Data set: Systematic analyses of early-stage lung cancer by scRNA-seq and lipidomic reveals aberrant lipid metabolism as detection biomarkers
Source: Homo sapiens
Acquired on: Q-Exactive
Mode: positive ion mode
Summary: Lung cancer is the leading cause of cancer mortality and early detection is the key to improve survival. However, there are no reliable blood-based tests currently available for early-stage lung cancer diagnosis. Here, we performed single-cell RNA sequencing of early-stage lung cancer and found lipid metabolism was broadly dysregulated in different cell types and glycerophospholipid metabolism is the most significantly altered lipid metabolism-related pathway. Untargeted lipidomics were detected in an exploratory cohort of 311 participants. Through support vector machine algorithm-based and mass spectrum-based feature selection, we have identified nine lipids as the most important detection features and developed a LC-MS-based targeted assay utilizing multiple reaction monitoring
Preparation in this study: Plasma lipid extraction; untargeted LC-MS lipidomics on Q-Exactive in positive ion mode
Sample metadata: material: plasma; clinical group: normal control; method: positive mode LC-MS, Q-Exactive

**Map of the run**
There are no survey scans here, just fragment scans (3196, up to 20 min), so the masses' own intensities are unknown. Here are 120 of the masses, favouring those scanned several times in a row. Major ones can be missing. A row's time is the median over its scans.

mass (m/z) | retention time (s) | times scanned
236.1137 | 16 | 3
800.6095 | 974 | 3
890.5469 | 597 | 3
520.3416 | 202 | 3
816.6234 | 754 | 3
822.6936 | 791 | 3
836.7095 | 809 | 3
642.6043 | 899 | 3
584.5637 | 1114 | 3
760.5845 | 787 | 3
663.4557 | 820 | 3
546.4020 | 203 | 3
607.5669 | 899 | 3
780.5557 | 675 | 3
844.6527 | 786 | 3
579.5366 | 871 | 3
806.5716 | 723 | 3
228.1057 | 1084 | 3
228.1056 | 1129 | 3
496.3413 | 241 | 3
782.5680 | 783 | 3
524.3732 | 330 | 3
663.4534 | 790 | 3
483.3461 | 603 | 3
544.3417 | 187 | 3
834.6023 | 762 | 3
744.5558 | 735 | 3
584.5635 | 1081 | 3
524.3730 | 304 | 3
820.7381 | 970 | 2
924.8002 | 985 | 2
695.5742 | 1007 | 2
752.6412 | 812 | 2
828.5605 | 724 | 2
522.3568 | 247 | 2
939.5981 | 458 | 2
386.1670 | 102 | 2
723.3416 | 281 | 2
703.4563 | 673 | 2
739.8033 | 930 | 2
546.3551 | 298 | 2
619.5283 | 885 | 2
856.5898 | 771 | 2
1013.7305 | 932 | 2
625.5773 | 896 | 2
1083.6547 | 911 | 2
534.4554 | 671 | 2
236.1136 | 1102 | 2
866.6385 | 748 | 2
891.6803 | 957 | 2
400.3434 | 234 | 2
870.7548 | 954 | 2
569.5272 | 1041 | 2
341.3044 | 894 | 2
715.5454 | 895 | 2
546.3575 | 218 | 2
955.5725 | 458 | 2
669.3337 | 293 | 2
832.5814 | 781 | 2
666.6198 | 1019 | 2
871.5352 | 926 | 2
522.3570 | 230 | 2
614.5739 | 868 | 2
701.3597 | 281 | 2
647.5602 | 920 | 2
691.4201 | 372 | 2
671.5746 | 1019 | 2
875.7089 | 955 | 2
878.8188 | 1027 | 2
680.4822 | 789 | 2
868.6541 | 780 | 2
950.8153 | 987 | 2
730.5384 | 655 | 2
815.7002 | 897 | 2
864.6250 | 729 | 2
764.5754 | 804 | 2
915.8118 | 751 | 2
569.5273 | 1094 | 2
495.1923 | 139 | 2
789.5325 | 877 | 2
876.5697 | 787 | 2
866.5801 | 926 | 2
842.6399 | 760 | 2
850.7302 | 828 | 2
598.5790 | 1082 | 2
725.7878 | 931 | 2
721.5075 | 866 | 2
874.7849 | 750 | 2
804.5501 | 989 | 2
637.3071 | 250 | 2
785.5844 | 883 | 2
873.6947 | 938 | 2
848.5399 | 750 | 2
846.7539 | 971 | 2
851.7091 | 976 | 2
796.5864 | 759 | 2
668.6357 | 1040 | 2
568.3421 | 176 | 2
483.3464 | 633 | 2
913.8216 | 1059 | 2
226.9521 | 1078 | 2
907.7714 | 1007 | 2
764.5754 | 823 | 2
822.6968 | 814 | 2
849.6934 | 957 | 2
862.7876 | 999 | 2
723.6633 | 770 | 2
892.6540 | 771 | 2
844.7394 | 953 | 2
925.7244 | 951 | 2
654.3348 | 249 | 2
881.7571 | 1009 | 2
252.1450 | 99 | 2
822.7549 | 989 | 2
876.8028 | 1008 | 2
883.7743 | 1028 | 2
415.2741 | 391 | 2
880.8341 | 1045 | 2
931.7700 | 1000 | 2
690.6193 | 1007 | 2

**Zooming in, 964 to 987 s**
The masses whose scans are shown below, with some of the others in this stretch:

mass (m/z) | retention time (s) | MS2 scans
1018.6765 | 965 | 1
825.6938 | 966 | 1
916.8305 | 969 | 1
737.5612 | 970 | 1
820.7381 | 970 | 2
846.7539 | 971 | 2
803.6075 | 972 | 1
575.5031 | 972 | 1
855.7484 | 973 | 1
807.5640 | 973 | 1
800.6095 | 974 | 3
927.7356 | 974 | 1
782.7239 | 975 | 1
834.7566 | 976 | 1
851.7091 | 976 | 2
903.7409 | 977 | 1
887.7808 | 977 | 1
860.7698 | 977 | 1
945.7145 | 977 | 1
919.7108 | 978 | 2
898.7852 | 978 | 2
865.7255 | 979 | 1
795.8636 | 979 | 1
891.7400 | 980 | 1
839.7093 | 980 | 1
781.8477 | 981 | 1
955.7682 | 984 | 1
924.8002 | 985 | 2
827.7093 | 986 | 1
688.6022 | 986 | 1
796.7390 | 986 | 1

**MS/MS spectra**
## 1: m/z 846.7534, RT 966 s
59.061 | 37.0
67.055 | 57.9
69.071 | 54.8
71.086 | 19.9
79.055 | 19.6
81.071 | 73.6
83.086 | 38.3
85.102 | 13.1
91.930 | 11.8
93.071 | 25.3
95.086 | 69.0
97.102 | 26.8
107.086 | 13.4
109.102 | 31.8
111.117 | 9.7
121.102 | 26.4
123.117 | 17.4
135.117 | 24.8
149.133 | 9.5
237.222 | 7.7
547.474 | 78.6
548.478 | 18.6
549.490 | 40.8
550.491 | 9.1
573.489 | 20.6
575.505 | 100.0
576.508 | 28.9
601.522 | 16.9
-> triacylglycerol; TG 50:3; C53H96O6; [M+NH4]+. Sum composition; the individual chains are not resolved.
Peak assignments:
67.055 = C5H7+
69.071 = C5H9+
71.086 = C5H11+
79.055 = C6H7+
81.071 = C6H9+
83.086 = C6H11+
85.102 = C6H13+
93.071 = C7H9+
95.086 = C7H11+
97.102 = C7H13+
107.086 = C8H11+
109.102 = C8H13+
111.117 = C8H15+
121.102 = C9H13+
123.117 = C9H15+
135.117 = C10H15+
149.133 = C11H17+
237.222 = C16H29O+
547.474 = C35H63O4+
549.490 = C35H65O4+
573.489 = C37H65O4+
575.505 = C37H67O4+
601.522 = C39H69O4+

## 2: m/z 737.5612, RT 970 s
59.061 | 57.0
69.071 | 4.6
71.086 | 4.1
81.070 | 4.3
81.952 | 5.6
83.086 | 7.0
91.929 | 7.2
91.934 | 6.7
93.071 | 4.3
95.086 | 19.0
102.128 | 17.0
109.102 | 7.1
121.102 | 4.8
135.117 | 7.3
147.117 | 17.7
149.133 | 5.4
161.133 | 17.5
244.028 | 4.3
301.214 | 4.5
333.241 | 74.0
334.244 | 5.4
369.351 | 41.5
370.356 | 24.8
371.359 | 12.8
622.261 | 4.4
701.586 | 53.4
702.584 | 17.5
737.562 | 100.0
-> Mass differences fit HCl to 701.586. Small ions: 161.133 C12H17+, 149.133 C11H17+, 147.117 C11H15+, 135.117 C10H15+, 121.102 C9H13+, 109.102 C8H13+, 102.128 C6H16N+, 95.086 C7H11+, 93.071 C7H9+, 83.086 C6H11+, 81.070 C6H9+, 71.086 C5H11+, 69.071 C5H9+, 59.061 C2H7N2+.

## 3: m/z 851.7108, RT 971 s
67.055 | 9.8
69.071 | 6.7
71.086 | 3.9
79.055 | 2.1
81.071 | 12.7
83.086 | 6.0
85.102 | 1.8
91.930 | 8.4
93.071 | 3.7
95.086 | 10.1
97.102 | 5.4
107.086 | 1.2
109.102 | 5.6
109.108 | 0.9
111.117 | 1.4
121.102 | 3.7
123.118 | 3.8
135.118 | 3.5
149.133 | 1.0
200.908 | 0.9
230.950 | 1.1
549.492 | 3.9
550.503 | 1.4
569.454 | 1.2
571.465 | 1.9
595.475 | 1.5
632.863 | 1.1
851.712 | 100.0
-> Ion formula probably C53H96NaO6+.
Peak assignments:
67.055 = C5H7+
69.071 = C5H9+
71.086 = C5H11+
79.055 = C6H7+
81.071 = C6H9+
83.086 = C6H11+
85.102 = C6H13+
93.071 = C7H9+
95.086 = C7H11+
97.102 = C7H13+
107.086 = C8H11+
109.102 = C8H13+
111.117 = C8H15+
121.102 = C9H13+
123.118 = C9H15+
135.118 = C10H15+
149.133 = C11H17+
549.492 = C35H65O4+
595.475 = C37H64NaO4+
851.712 = C53H96NaO6+ (precursor)

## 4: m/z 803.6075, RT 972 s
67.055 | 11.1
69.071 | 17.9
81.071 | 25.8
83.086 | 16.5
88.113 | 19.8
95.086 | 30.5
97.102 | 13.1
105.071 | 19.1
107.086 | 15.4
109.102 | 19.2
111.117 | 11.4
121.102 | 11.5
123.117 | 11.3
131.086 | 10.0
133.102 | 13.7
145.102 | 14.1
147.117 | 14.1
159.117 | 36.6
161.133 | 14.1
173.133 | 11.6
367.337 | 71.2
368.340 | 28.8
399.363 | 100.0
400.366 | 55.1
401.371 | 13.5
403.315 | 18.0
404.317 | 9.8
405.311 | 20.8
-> Small ions: 173.133 C13H17+, 161.133 C12H17+, 159.117 C12H15+, 147.117 C11H15+, 145.102 C11H13+, 133.102 C10H13+, 131.086 C10H11+, 123.117 C9H15+, 121.102 C9H13+, 111.117 C8H15+, 109.102 C8H13+, 107.086 C8H11+, 105.071 C8H9+, 97.102 C7H13+, 95.086 C7H11+, 88.113 C5H14N+, 83.086 C6H11+, 81.071 C6H9+, 69.071 C5H9+, 67.055 C5H7+.

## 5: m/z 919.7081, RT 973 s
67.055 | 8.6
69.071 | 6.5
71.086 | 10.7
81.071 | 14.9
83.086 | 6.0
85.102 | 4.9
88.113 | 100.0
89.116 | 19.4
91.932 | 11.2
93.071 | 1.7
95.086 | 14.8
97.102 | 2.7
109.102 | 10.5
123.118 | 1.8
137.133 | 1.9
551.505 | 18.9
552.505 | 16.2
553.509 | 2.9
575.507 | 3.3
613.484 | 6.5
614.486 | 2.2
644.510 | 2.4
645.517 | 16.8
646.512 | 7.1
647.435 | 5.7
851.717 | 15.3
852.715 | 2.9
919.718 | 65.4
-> Small ions: 109.102 C8H13+, 95.086 C7H11+, 88.113 C5H14N+, 83.086 C6H11+, 81.071 C6H9+, 71.086 C5H11+, 69.071 C5H9+, 67.055 C5H7+.

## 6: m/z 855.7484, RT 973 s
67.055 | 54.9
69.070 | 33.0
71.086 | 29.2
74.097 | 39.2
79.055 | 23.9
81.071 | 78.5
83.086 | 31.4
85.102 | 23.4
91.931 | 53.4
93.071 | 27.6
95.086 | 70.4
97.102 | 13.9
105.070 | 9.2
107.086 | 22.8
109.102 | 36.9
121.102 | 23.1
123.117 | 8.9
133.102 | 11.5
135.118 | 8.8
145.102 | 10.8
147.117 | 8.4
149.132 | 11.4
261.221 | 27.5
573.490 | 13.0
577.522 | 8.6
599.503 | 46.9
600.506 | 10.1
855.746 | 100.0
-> Small ions: 147.117 C11H15+, 145.102 C11H13+, 135.118 C10H15+, 133.102 C10H13+, 123.117 C9H15+, 121.102 C9H13+, 109.102 C8H13+, 107.086 C8H11+, 105.070 C8H9+, 97.102 C7H13+, 95.086 C7H11+, 93.071 C7H9+, 85.102 C6H13+, 83.086 C6H11+, 81.071 C6H9+, 79.055 C6H7+, 74.097 C4H12N+, 71.086 C5H11+, 69.070 C5H9+, 67.055 C5H7+.

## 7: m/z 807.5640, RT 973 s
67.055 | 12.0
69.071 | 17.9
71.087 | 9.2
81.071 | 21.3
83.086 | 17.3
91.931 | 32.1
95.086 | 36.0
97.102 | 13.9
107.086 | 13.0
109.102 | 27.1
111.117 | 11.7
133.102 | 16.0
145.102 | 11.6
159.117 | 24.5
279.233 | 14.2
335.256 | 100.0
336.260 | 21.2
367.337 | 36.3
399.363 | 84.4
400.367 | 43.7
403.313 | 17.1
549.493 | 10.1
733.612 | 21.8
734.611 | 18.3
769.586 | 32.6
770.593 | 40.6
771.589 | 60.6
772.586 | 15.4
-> Mass differences fit HCl to 771.589. Small ions: 159.117 C12H15+, 145.102 C11H13+, 133.102 C10H13+, 111.117 C8H15+, 109.102 C8H13+, 107.086 C8H11+, 97.102 C7H13+, 95.086 C7H11+, 83.086 C6H11+, 81.071 C6H9+, 71.087 C5H11+, 69.071 C5H9+, 67.055 C5H7+.

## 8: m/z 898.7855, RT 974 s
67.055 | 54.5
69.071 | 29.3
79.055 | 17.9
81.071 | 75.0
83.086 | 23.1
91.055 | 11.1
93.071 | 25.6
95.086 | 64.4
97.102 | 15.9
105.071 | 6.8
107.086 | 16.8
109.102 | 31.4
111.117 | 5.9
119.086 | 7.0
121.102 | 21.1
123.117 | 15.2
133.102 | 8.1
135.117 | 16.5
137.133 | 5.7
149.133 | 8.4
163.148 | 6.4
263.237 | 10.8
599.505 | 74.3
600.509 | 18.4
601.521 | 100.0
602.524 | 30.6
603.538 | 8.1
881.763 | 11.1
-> triacylglycerol; TG 54:5; C57H100O6; [M+NH4]+. Sum composition; the individual chains are not resolved.
Peak assignments:
67.055 = C5H7+
69.071 = C5H9+
79.055 = C6H7+
81.071 = C6H9+
83.086 = C6H11+
91.055 = C7H7+
93.071 = C7H9+
95.086 = C7H11+
97.102 = C7H13+
105.071 = C8H9+
107.086 = C8H11+
109.102 = C8H13+
111.117 = C8H15+
119.086 = C9H11+
121.102 = C9H13+
123.117 = C9H15+
133.102 = C10H13+
135.117 = C10H15+
137.133 = C10H17+
149.133 = C11H17+
163.148 = C12H19+
263.237 = C18H31O+
599.505 = C39H67O4+
601.521 = C39H69O4+
603.538 = C39H71O4+
881.763 = C57H101O6+ loss of NH3

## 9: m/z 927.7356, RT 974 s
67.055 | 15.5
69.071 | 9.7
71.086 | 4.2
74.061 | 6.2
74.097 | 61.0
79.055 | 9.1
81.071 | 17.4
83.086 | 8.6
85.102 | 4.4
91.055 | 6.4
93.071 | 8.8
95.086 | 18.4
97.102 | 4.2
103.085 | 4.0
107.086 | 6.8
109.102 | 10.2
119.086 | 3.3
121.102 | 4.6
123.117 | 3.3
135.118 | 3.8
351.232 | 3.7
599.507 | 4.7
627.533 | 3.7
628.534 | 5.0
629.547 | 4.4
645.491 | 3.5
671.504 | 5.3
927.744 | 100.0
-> Small ions: 135.118 C10H15+, 123.117 C9H15+, 121.102 C9H13+, 119.086 C9H11+, 109.102 C8H13+, 107.086 C8H11+, 97.102 C7H13+, 95.086 C7H11+, 93.071 C7H9+, 91.055 C7H7+, 85.102 C6H13+, 83.086 C6H11+, 81.071 C6H9+, 79.055 C6H7+, 74.097 C4H12N+, 74.061 C3H8NO+, 71.086 C5H11+, 69.071 C5H9+, 67.055 C5H7+.

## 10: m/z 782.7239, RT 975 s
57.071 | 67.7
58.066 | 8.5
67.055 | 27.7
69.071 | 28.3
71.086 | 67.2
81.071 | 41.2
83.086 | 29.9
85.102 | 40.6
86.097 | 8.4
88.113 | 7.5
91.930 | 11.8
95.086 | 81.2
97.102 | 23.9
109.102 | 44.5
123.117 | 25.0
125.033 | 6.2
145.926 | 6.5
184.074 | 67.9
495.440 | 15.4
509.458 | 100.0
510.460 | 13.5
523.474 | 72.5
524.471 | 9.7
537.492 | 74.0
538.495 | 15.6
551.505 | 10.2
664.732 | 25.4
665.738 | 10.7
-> triacylglycerol; TG 45:0; C48H92O6; [M+NH4]+.
Peak assignments:
57.071 = C4H9+
58.066 = C3H8N+
67.055 = C5H7+
69.071 = C5H9+
71.086 = C5H11+
81.071 = C6H9+
83.086 = C6H11+
85.102 = C6H13+
88.113 = C5H14N+
95.086 = C7H11+
97.102 = C7H13+
109.102 = C8H13+
123.117 = C9H15+
509.458 = C32H61O4+
523.474 = C33H63O4+
524.471 = C32H62NO4+
537.492 = C34H65O4+
551.505 = C35H67O4+

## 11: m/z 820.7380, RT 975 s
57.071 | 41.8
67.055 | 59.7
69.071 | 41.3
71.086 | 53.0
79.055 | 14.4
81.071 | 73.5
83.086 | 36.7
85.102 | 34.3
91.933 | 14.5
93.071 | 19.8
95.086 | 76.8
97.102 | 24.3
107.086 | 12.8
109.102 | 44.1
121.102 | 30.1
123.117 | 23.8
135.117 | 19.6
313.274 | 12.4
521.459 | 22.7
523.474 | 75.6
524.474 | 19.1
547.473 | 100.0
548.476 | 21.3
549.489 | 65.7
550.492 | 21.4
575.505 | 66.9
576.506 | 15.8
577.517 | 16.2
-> triacylglycerol; TG 48:2; C51H94O6; [M+NH4]+.
Peak assignments:
57.071 = C4H9+
67.055 = C5H7+
69.071 = C5H9+
71.086 = C5H11+
79.055 = C6H7+
81.071 = C6H9+
83.086 = C6H11+
85.102 = C6H13+
93.071 = C7H9+
95.086 = C7H11+
97.102 = C7H13+
107.086 = C8H11+
109.102 = C8H13+
121.102 = C9H13+
123.117 = C9H15+
135.117 = C10H15+
313.274 = C19H37O3+
521.459 = C33H61O4+
523.474 = C33H63O4+
547.473 = C35H63O4+
549.489 = C35H65O4+
575.505 = C37H67O4+

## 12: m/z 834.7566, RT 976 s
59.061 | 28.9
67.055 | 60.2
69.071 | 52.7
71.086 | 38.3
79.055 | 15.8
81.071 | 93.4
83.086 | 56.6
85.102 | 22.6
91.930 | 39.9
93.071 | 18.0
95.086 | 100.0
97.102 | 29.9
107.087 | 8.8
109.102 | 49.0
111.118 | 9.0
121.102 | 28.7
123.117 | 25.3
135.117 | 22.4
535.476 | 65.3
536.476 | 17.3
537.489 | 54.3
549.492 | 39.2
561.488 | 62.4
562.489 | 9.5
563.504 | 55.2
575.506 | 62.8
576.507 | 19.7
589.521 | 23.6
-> [M+NH4]+ of TG 49:2, C52H96O6 (rule-based lipid annotation).
Peak assignments:
67.055 = C5H7+
69.071 = C5H9+
71.086 = C5H11+
79.055 = C6H7+
81.071 = C6H9+
83.086 = C6H11+
85.102 = C6H13+
93.071 = C7H9+
95.086 = C7H11+
97.102 = C7H13+
107.087 = C8H11+
109.102 = C8H13+
111.118 = C8H15+
121.102 = C9H13+
123.117 = C9H15+
135.117 = C10H15+
535.476 = C34H63O4+
537.489 = C34H65O4+
549.492 = C35H65O4+
561.488 = C36H65O4+
563.504 = C36H67O4+
575.506 = C37H67O4+
589.521 = C38H69O4+

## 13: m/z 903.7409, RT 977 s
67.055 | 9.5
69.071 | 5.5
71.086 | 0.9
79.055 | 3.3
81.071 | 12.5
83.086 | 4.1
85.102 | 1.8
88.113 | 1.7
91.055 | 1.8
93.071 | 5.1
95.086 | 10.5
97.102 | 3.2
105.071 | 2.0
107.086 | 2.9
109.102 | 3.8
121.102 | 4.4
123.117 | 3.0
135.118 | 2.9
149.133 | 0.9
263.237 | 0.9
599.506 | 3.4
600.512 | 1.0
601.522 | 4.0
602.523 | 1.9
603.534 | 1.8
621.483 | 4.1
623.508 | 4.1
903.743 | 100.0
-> Elutes with scan 8, and the two masses fit one molecule, C57H100O6, as [M+NH4]+ there and [M+Na]+ here. So this ion is probably C57H100NaO6+.
Peak assignments:
67.055 = C5H7+
69.071 = C5H9+
71.086 = C5H11+
79.055 = C6H7+
81.071 = C6H9+
83.086 = C6H11+
85.102 = C6H13+
91.055 = C7H7+
93.071 = C7H9+
95.086 = C7H11+
97.102 = C7H13+
105.071 = C8H9+
107.086 = C8H11+
109.102 = C8H13+
121.102 = C9H13+
123.117 = C9H15+
135.118 = C10H15+
149.133 = C11H17+
903.743 = C57H100NaO6+ (precursor)

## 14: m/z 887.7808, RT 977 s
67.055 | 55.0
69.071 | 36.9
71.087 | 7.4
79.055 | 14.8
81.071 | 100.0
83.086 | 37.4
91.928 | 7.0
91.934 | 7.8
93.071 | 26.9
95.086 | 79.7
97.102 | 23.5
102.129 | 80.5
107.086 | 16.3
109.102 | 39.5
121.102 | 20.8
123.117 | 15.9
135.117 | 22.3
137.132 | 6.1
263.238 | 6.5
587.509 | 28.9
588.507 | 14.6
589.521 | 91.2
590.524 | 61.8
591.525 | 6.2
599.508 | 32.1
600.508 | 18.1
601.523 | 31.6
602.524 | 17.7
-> Ion formula probably C55H103N2O6+. Another ion of the same compound would help confirm this.
Peak assignments:
67.055 = C5H7+
69.071 = C5H9+
71.087 = C5H11+
79.055 = C6H7+
81.071 = C6H9+
83.086 = C6H11+
93.071 = C7H9+
95.086 = C7H11+
97.102 = C7H13+
102.129 = C6H16N+
107.086 = C8H11+
109.102 = C8H13+
121.102 = C9H13+
123.117 = C9H15+
135.117 = C10H15+
137.132 = C10H17+
263.238 = C18H31O+
587.509 = C38H67O4+
599.508 = C39H67O4+
601.523 = C39H69O4+

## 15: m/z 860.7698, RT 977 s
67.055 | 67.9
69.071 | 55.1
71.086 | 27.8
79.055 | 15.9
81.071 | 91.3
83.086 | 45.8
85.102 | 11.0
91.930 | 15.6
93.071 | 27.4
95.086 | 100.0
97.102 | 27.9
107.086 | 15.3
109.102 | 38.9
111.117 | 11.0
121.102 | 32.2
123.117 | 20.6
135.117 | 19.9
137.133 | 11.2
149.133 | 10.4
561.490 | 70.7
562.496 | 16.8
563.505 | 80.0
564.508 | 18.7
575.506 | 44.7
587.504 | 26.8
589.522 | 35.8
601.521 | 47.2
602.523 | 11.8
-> Lipid: TG 51:3 (C54H98O6, [M+NH4]+). Only the total of carbons and double bonds is known.
Peak assignments:
67.055 = C5H7+
69.071 = C5H9+
71.086 = C5H11+
79.055 = C6H7+
81.071 = C6H9+
83.086 = C6H11+
85.102 = C6H13+
93.071 = C7H9+
95.086 = C7H11+
97.102 = C7H13+
107.086 = C8H11+
109.102 = C8H13+
111.117 = C8H15+
121.102 = C9H13+
123.117 = C9H15+
135.117 = C10H15+
137.133 = C10H17+
149.133 = C11H17+
561.490 = C36H65O4+
563.505 = C36H67O4+
575.506 = C37H67O4+
587.504 = C38H67O4+
589.522 = C38H69O4+
601.521 = C39H69O4+

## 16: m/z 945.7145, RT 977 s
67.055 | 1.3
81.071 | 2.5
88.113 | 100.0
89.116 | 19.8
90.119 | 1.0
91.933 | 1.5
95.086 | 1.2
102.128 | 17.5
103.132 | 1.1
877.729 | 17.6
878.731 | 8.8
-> Small ions: 102.128 C6H16N+, 88.113 C5H14N+.

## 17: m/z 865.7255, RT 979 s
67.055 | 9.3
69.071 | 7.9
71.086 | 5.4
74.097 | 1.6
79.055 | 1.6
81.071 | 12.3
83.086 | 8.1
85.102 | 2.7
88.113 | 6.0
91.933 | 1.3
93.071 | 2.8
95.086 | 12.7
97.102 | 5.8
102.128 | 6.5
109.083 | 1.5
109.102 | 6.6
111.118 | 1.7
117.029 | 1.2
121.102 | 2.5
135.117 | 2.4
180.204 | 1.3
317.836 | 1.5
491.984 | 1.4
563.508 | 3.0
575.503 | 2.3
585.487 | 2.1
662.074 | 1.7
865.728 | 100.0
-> Comes out with scan 15, and together they fit one molecule, C54H98O6, as [M+NH4]+ there and [M+Na]+ here. That would make the ion C54H98NaO6+.
Peak assignments:
67.055 = C5H7+
69.071 = C5H9+
71.086 = C5H11+
79.055 = C6H7+
81.071 = C6H9+
83.086 = C6H11+
85.102 = C6H13+
93.071 = C7H9+
95.086 = C7H11+
97.102 = C7H13+
109.102 = C8H13+
111.118 = C8H15+
121.102 = C9H13+
135.117 = C10H15+
563.508 = C36H67O4+
585.487 = C36H66NaO4+
865.728 = C54H98NaO6+ (precursor)

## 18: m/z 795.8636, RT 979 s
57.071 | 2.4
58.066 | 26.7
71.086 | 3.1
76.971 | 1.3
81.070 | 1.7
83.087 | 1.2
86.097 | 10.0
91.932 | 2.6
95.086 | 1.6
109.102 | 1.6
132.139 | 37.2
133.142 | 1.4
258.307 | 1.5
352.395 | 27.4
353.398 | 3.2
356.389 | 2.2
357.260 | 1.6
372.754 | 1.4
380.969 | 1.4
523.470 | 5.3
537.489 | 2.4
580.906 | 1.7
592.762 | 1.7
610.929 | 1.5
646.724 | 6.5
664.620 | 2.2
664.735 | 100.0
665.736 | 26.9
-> Small ions: 132.139 C7H18NO+, 86.097 C5H12N+, 58.066 C3H8N+.

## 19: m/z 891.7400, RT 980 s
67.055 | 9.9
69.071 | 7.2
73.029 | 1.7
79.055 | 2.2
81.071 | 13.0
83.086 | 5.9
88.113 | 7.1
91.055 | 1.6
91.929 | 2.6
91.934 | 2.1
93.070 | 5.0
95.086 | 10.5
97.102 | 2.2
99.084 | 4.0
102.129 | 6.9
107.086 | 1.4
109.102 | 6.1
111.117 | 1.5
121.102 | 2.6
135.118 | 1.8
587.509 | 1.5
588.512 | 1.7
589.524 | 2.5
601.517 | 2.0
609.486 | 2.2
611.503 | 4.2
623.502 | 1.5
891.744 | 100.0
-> Ion formula probably C56H100NaO6+.
Peak assignments:
67.055 = C5H7+
69.071 = C5H9+
73.029 = C3H5O2+
79.055 = C6H7+
81.071 = C6H9+
83.086 = C6H11+
91.055 = C7H7+
93.070 = C7H9+
95.086 = C7H11+
97.102 = C7H13+
107.086 = C8H11+
109.102 = C8H13+
111.117 = C8H15+
121.102 = C9H13+
135.118 = C10H15+
587.509 = C38H67O4+
589.524 = C38H69O4+
601.517 = C37H70NaO4+
609.486 = C38H66NaO4+
623.502 = C39H68NaO4+
891.744 = C56H100NaO6+ (precursor)

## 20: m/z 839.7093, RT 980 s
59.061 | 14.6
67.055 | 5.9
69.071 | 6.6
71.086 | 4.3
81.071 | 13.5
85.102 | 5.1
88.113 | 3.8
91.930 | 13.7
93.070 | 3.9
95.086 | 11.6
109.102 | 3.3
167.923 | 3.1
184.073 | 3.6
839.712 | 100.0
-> Comes out with scan 12, and the two masses fit one molecule, C52H96O6, as [M+NH4]+ there and [M+Na]+ here. The ion is then C52H96NaO6+.
Peak assignments:
67.055 = C5H7+
69.071 = C5H9+
71.086 = C5H11+
81.071 = C6H9+
85.102 = C6H13+
93.070 = C7H9+
95.086 = C7H11+
109.102 = C8H13+
839.712 = C52H96NaO6+ (precursor)

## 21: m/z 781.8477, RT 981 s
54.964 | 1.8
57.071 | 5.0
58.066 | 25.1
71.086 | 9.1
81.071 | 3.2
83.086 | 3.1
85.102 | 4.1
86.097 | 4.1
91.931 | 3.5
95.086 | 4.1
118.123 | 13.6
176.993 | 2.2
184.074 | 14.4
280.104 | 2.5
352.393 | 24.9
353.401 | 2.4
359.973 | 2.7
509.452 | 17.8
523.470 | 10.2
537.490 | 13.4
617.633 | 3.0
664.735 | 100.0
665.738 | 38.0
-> Small ions: 118.123 C6H16NO+, 71.086 C5H11+, 58.066 C3H8N+, 57.071 C4H9+.

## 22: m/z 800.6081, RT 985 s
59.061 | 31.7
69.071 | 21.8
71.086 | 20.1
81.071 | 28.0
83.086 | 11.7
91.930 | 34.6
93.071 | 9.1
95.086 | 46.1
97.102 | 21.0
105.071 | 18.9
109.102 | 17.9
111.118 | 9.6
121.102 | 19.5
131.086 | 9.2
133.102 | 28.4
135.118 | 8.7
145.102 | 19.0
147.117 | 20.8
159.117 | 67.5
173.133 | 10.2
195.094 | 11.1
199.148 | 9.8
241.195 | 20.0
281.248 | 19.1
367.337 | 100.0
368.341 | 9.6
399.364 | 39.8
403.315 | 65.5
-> Small ions: 173.133 C13H17+, 159.117 C12H15+, 147.117 C11H15+, 145.102 C11H13+, 135.118 C10H15+, 133.102 C10H13+, 131.086 C10H11+, 121.102 C9H13+, 111.118 C8H15+, 109.102 C8H13+, 105.071 C8H9+, 97.102 C7H13+, 95.086 C7H11+, 93.071 C7H9+, 83.086 C6H11+, 81.071 C6H9+, 71.086 C5H11+, 69.071 C5H9+, 59.061 C2H7N2+.

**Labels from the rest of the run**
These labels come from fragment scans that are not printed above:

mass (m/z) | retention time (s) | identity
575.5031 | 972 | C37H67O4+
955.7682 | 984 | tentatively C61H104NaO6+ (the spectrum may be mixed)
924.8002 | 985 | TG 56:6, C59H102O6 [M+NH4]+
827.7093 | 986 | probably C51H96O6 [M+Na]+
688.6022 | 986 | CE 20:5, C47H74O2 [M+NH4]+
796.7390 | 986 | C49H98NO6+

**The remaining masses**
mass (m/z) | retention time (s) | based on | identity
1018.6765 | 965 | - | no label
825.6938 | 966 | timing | probably [M+Na]+ of the molecule that gives 820.7381 (TG 48:2)
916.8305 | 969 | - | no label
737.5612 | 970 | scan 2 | no label
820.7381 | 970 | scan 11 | TG 48:2, C51H94O6 [M+NH4]+
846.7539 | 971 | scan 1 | TG 50:3, C53H96O6 [M+NH4]+
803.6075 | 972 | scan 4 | no label
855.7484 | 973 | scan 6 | no label
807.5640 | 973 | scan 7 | no label
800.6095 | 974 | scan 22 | no label
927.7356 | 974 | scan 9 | no label
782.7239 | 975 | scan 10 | TG 45:0, C48H92O6 [M+NH4]+
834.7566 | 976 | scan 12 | TG 49:2, C52H96O6 [M+NH4]+
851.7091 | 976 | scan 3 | tentatively C53H96NaO6+
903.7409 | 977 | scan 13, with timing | probably [M+Na]+ of the molecule that gives 898.7852 (TG 54:5)
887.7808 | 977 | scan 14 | tentatively C55H103N2O6+
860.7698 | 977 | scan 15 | TG 51:3, C54H98O6 [M+NH4]+
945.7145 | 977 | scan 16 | no label
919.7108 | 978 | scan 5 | no label
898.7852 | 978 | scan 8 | TG 54:5, C57H100O6 [M+NH4]+
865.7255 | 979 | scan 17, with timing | probably [M+Na]+ of the molecule that gives 860.7698 (TG 51:3)
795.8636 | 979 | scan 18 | no label
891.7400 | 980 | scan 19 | tentatively C56H100NaO6+
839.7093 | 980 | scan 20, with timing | probably [M+Na]+ of the molecule that gives 834.7566 (TG 49:2)
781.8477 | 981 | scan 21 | no label

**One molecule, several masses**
- At 970 s, 2 masses probably come from one molecule, TG 48:2 (C51H94O6): 820.7381 [M+NH4]+ and 825.6938 [M+Na]+.
- At 976 s, 2 masses probably come from one molecule, TG 49:2 (C52H96O6): 834.7566 [M+NH4]+ and 839.7093 [M+Na]+.
- At 977 s, 2 masses probably come from one molecule, TG 51:3 (C54H98O6): 860.7698 [M+NH4]+ and 865.7255 [M+Na]+.
- At 978 s, 2 masses probably come from one molecule, TG 54:5 (C57H100O6): 898.7852 [M+NH4]+ and 903.7409 [M+Na]+.